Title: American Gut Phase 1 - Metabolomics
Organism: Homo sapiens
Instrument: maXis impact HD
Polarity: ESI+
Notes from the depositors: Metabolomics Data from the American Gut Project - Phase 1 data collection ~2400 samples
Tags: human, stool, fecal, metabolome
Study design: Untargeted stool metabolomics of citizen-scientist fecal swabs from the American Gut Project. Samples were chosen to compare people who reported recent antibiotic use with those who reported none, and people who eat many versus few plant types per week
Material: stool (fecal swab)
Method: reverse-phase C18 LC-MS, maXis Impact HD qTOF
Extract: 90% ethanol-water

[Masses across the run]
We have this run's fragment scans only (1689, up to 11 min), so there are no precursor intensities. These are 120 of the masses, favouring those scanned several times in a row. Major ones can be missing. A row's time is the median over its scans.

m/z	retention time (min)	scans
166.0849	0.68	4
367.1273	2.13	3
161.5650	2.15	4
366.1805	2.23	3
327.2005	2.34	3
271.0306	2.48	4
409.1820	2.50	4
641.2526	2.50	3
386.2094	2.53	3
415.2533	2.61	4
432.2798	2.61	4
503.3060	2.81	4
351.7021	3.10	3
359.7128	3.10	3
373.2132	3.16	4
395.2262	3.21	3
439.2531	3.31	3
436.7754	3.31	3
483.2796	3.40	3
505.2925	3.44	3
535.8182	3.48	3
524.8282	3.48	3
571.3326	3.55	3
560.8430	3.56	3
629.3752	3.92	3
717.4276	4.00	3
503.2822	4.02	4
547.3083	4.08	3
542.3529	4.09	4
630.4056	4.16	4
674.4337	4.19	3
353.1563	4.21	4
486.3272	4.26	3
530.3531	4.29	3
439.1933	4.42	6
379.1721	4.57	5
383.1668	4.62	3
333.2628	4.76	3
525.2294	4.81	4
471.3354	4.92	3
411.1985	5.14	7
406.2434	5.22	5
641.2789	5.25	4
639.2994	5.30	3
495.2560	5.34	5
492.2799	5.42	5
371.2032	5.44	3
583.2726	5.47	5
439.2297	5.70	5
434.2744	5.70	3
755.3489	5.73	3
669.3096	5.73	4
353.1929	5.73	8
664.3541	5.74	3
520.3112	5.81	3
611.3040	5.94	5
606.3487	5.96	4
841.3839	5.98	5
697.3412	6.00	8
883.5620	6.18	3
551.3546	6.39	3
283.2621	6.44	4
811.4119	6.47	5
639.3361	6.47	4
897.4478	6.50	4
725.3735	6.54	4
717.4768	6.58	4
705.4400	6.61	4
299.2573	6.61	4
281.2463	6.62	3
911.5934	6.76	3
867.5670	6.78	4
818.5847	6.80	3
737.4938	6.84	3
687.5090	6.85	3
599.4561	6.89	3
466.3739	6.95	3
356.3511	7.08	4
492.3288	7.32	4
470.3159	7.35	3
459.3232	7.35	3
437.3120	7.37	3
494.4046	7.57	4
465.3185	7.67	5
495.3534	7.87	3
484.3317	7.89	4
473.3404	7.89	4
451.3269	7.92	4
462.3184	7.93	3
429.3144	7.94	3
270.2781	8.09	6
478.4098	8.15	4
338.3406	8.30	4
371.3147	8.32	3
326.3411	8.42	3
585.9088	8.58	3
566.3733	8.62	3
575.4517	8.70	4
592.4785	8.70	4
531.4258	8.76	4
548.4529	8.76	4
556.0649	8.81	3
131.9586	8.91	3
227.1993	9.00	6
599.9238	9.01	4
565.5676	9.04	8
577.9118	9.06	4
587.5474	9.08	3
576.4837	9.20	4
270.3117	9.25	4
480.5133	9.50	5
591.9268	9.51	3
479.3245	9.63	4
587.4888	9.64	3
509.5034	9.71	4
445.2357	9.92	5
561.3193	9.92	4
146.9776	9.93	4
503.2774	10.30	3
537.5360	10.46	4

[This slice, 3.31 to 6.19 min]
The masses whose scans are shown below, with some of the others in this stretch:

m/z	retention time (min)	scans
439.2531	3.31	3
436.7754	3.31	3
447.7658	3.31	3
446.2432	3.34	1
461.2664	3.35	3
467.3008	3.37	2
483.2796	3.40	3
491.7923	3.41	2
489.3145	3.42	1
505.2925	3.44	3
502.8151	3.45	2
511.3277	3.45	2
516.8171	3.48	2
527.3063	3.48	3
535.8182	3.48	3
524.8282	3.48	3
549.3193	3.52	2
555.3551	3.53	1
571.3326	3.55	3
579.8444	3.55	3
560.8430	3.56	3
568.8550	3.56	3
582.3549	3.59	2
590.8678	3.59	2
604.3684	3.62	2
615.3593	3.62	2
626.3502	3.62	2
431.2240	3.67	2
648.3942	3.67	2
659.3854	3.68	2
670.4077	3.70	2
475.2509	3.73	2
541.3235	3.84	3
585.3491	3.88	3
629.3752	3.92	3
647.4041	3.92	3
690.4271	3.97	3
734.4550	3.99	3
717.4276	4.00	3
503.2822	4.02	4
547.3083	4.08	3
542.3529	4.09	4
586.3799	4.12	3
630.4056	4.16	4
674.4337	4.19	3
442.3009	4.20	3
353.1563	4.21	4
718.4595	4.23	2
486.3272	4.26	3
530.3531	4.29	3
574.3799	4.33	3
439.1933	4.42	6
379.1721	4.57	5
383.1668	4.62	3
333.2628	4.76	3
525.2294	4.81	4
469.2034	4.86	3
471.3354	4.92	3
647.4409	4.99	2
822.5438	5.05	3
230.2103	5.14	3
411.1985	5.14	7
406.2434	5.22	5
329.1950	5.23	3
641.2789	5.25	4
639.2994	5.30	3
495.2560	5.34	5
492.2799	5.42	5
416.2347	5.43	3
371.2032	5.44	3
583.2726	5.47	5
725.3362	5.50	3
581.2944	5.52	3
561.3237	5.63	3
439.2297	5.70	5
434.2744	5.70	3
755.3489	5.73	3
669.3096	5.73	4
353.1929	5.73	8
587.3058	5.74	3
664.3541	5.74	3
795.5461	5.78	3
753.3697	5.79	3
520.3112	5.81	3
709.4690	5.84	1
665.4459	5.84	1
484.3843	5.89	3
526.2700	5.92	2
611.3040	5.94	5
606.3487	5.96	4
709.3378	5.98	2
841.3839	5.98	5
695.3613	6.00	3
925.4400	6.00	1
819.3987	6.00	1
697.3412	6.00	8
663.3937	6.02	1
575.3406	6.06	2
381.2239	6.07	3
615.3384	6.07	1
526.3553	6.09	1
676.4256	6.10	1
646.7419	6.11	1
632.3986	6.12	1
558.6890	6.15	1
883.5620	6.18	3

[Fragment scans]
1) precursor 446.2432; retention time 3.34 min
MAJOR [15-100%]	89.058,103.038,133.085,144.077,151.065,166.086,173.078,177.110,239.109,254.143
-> No confident match or formula.

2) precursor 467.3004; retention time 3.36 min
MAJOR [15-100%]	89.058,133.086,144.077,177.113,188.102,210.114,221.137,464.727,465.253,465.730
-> Ion formula probably C26H43O7+. Much of the strong signal is not assigned to this ion.

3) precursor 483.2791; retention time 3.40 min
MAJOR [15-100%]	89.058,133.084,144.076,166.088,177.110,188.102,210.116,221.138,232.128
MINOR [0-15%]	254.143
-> Small ions: 144.076 C5H10N3O2+.

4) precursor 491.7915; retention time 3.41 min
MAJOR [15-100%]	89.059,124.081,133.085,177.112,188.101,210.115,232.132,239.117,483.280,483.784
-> Small ions: 89.059 C4H9O2+.

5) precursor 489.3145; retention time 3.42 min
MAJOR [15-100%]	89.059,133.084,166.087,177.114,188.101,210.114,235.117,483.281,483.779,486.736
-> Small ions: 89.059 C4H9O2+.

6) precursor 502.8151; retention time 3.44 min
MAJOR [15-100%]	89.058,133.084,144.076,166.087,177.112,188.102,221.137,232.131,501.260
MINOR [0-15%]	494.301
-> Small ions: 166.087 C9H12NO2+, 144.076 C5H10N3O2+.

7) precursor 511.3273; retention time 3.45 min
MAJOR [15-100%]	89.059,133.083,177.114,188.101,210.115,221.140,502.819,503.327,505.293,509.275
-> Ion formula probably C28H47O8+. A better scan would help confirm this. Much of the strong signal is not assigned to this ion.

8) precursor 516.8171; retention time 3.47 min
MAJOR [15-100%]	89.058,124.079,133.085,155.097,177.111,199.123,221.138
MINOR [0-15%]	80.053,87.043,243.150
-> Small ions: 87.043 C4H7O2+.

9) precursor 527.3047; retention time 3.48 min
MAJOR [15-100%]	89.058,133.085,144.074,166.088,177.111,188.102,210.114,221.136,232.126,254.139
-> Ion formula probably C24H47O12+. A better scan would help confirm this. Much of the strong signal is not assigned to this ion.

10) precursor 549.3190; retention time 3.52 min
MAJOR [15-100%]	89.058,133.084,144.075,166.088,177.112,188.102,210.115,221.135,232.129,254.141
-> Unknown.

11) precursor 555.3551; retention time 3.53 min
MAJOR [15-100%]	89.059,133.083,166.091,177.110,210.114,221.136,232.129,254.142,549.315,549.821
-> Ion formula probably C30H51O9+. A better scan would help confirm this. Much of the strong signal is not assigned to this ion.

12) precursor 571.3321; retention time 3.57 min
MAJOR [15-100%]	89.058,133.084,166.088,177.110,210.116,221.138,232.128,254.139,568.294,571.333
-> Ion formula probably C26H51O13+. This ion alone may not settle the call. Much of the strong signal is not assigned to this ion.

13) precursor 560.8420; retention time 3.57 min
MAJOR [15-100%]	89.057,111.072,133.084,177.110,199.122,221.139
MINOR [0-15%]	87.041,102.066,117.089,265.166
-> Small ions: 102.066 C3H8N3O+.

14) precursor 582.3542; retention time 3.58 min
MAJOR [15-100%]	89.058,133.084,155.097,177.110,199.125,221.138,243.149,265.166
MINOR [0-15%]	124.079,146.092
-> Small ions: 146.092 C5H12N3O2+.

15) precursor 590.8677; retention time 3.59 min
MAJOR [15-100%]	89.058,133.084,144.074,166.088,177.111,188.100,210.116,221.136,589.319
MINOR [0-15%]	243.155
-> No annotation.

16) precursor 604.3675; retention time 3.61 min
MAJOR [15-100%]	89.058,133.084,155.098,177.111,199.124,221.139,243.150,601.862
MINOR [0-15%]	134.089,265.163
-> Ion formula C30H54NO11+; adduct and structure open. A better scan would help confirm this. Much of the strong signal is not assigned to this ion.

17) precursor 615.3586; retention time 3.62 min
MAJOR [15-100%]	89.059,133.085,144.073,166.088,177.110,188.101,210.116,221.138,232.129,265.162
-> Ion formula probably C28H55O14+. This ion alone may not settle the call.
Peak formulas, by exact mass:
221.138 C10H21O5+
89.059 C4H9O2+

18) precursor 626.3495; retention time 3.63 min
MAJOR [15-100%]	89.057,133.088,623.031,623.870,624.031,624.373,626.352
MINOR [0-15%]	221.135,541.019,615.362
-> Ion formula probably C30H53NNaO11+. This ion alone may not settle the call. Much of the strong signal is not assigned to this ion.

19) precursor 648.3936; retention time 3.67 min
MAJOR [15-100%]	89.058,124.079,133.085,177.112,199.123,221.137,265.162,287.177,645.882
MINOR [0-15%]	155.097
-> Ion formula probably C32H58NO12+. A better scan would help confirm this.
Peak formulas, by exact mass:
287.177 C22H23+
265.162 C12H25O6+
221.137 C10H21O5+

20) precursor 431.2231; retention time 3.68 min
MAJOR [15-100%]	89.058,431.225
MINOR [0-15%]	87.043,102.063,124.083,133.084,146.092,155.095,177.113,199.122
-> Ion formula probably C19H36NaO9+. This ion alone may not settle the call.

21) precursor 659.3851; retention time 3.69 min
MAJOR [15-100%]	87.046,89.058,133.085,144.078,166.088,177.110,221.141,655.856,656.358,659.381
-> Ion formula probably C32H51N8O7+. The call may need more than this one scan.
Structure candidates for C32H50N8O7 [M+H]+, most likely first:
CC(C)CC(NC(=O)C(Cc1cnc[nH]1)NC(=O)C(N)C(C)C)C(=O)N1CCCC1C(=O)N1CCCC1C(=O)N1CCCC1C(=O)O (15%)
other (85%)

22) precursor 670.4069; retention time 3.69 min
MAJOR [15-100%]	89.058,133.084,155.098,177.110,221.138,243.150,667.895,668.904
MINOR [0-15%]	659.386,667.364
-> No annotation.

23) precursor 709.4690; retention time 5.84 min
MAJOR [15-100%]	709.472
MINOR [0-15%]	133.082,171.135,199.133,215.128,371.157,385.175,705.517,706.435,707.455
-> Ion formula probably C34H70NaO13+. This ion alone may not settle the call.

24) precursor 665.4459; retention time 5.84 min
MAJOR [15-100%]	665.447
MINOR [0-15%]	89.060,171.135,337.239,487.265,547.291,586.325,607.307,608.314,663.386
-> Ion formula probably C32H66NaO12+. This ion alone may not settle the call.

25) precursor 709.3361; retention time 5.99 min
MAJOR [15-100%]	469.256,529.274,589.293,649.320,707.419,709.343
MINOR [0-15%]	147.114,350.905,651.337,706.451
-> Ion formula probably C34H54NaO14+. A better scan would help confirm this.

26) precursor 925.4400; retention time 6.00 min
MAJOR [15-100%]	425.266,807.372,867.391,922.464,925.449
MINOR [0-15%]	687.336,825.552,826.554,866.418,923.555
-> Not annotated.

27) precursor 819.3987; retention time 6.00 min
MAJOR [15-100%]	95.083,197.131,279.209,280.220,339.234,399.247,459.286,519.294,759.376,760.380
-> Ion formula probably C39H63O18+. A better scan would help confirm this.

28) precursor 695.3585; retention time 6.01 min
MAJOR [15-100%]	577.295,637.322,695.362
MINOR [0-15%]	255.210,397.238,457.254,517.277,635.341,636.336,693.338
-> Ion formula probably C36H55O13+. A better scan would help confirm this.

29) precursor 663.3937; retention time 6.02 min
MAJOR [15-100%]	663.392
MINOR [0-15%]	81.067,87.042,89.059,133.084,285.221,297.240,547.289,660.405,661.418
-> Ion formula probably C33H59O13+. A better scan would help confirm this.

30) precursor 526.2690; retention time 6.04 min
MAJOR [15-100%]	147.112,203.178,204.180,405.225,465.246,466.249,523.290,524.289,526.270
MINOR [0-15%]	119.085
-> Precursor loses C2H4O2 to 466.249. Small ions: 147.112 C6H15N2O2+, 119.085 C9H11+.

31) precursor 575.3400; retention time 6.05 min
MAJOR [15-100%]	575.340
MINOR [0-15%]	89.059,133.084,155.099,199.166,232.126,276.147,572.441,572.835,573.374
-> Small ions: 89.059 C4H9O2+.

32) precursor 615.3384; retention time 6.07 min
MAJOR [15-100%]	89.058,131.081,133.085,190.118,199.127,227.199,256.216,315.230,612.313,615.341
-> Small ions: 131.081 C5H11N2O2+.

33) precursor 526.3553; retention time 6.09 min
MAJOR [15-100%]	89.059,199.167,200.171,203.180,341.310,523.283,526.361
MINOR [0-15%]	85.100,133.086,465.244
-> Small ions: 89.059 C4H9O2+.

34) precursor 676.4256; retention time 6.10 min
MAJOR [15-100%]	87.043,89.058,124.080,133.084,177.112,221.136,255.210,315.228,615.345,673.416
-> Ion formula probably C34H62NO12+. A better scan would help confirm this. Much of the strong signal is not assigned to this ion.

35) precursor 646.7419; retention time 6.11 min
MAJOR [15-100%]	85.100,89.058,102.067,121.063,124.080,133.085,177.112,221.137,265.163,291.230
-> Small ions: 85.100 C6H13+.

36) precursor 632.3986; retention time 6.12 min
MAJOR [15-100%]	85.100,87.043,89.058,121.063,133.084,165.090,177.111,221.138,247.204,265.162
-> Ion formula probably C32H58NO11+. A better scan would help confirm this. Much of the strong signal is not assigned to this ion.

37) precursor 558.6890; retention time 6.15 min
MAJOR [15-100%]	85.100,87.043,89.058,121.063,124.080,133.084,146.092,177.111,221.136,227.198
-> Small ions: 85.100 C6H13+.

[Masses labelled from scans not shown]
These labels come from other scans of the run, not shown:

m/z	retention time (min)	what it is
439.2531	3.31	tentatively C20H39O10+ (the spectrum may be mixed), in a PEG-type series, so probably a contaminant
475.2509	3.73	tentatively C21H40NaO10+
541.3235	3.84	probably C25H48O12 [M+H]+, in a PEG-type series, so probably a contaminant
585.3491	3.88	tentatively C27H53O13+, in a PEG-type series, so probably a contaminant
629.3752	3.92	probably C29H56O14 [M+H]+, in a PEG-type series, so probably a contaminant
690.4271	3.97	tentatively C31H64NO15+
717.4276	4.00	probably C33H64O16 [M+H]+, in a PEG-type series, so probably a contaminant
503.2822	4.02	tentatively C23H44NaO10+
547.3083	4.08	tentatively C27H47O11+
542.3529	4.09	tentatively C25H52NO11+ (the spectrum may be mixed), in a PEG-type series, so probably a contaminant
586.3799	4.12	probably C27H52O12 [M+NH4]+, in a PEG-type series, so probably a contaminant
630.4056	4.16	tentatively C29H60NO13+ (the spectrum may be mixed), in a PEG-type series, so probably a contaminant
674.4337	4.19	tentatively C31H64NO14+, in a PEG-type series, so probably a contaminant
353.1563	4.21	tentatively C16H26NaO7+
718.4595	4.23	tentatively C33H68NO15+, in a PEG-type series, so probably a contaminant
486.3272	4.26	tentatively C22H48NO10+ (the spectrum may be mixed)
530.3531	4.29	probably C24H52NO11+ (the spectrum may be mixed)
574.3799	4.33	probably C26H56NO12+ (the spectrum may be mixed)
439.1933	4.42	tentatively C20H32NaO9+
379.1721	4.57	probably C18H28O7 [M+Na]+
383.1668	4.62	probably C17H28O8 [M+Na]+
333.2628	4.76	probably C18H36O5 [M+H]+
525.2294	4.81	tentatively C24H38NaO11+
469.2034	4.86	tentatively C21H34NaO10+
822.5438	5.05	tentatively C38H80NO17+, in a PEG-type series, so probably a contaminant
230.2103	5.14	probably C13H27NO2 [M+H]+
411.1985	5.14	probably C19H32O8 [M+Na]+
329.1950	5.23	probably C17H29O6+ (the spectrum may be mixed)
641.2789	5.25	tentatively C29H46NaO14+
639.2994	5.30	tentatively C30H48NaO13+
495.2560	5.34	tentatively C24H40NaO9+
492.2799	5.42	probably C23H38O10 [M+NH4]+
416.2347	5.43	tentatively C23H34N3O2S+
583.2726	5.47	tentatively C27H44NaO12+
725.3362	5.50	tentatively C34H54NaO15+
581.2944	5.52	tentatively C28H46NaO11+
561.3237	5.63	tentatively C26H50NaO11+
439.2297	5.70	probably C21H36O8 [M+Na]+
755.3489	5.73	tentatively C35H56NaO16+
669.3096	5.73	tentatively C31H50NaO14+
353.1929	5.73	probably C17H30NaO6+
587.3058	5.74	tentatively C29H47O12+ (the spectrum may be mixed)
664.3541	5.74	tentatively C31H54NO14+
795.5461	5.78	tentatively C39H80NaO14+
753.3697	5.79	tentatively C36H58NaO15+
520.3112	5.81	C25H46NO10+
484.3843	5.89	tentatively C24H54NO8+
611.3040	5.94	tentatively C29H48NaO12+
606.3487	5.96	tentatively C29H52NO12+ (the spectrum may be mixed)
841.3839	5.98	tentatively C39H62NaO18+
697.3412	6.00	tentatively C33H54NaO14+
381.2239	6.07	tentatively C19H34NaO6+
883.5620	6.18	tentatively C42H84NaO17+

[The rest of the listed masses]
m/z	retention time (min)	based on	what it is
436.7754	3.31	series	probably an ethoxylated polymer, one of a series with steps of C2H4O
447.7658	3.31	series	probably an ethoxylated polymer, one of a series with steps of C2H4O
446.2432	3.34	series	probably an ethoxylated polymer, one of a series with steps of C2H4O
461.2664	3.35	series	probably an ethoxylated polymer, one of a series with steps of C2H4O
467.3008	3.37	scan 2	tentatively C26H43O7+ (the spectrum may be mixed), in a PEG-type series, so probably a contaminant
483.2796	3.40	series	probably an ethoxylated polymer, one of a series with steps of C2H4O
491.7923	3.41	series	probably an ethoxylated polymer, one of a series with steps of C2H4O
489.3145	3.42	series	probably an ethoxylated polymer, one of a series with steps of C2H4O
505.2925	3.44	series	probably an ethoxylated polymer, one of a series with steps of C2H4O
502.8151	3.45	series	probably an ethoxylated polymer, one of a series with steps of C2H4O
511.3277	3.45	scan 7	tentatively C28H47O8+ (the spectrum may be mixed), in a PEG-type series, so probably a contaminant
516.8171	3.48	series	probably an ethoxylated polymer, one of a series with steps of C2H4O
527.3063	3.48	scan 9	tentatively C24H47O12+ (the spectrum may be mixed), in a PEG-type series, so probably a contaminant
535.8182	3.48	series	probably an ethoxylated polymer, one of a series with steps of C2H4O
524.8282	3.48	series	probably an ethoxylated polymer, one of a series with steps of C2H4O
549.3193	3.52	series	probably an ethoxylated polymer, one of a series with steps of C2H4O
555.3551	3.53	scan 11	tentatively C30H51O9+ (the spectrum may be mixed), in a PEG-type series, so probably a contaminant
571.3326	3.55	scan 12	tentatively C26H51O13+ (the spectrum may be mixed), in a PEG-type series, so probably a contaminant
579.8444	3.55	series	probably an ethoxylated polymer, one of a series with steps of C2H4O
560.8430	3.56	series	probably an ethoxylated polymer, one of a series with steps of C2H4O
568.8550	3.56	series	probably an ethoxylated polymer, one of a series with steps of C2H4O
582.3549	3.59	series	probably an ethoxylated polymer, one of a series with steps of C2H4O
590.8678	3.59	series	probably an ethoxylated polymer, one of a series with steps of C2H4O
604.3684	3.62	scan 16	probably C30H54NO11+ (the spectrum may be mixed), in a PEG-type series, so probably a contaminant
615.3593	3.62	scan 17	tentatively C28H55O14+, in a PEG-type series, so probably a contaminant
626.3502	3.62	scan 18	tentatively C30H53NNaO11+ (the spectrum may be mixed)
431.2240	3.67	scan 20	tentatively C19H36NaO9+
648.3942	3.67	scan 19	tentatively C32H58NO12+, in a PEG-type series, so probably a contaminant
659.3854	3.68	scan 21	tentatively C32H51N8O7+
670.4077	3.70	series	probably an ethoxylated polymer, one of a series with steps of C2H4O
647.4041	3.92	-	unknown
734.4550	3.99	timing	probably [M+NH4]+ of the molecule that gives 717.4276 (C33H64O16), in a PEG-type series, so probably a contaminant
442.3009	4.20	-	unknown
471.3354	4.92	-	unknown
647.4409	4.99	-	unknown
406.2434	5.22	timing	probably [M+NH4]+ of the molecule that gives 411.1985 (C19H32O8)
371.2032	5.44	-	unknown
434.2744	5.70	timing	probably [M+NH4]+ of the molecule that gives 439.2297 (C21H36O8)
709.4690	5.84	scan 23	tentatively C34H70NaO13+
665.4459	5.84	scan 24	tentatively C32H66NaO12+
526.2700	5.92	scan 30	unknown
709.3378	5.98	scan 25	tentatively C34H54NaO14+
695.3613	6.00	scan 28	tentatively C36H55O13+
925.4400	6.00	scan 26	unknown
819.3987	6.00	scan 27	tentatively C39H63O18+
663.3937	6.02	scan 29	tentatively C33H59O13+
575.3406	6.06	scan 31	unknown
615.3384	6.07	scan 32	unknown
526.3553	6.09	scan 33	unknown
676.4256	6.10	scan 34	tentatively C34H62NO12+ (the spectrum may be mixed)
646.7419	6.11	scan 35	unknown
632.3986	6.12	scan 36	tentatively C32H58NO11+ (the spectrum may be mixed)
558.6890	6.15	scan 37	unknown

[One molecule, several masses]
- At 4.00 min, 2 masses probably come from one molecule, C33H64O16, in a PEG-type series, so probably a contaminant: 717.4276 [M+H]+ and 734.4550 [M+NH4]+.
- At 5.14 min, 2 masses probably come from one molecule, C19H32O8: 411.1985 [M+Na]+ and 406.2434 [M+NH4]+.
- At 5.70 min, 2 masses probably come from one molecule, C21H36O8: 439.2297 [M+Na]+ and 434.2744 [M+NH4]+.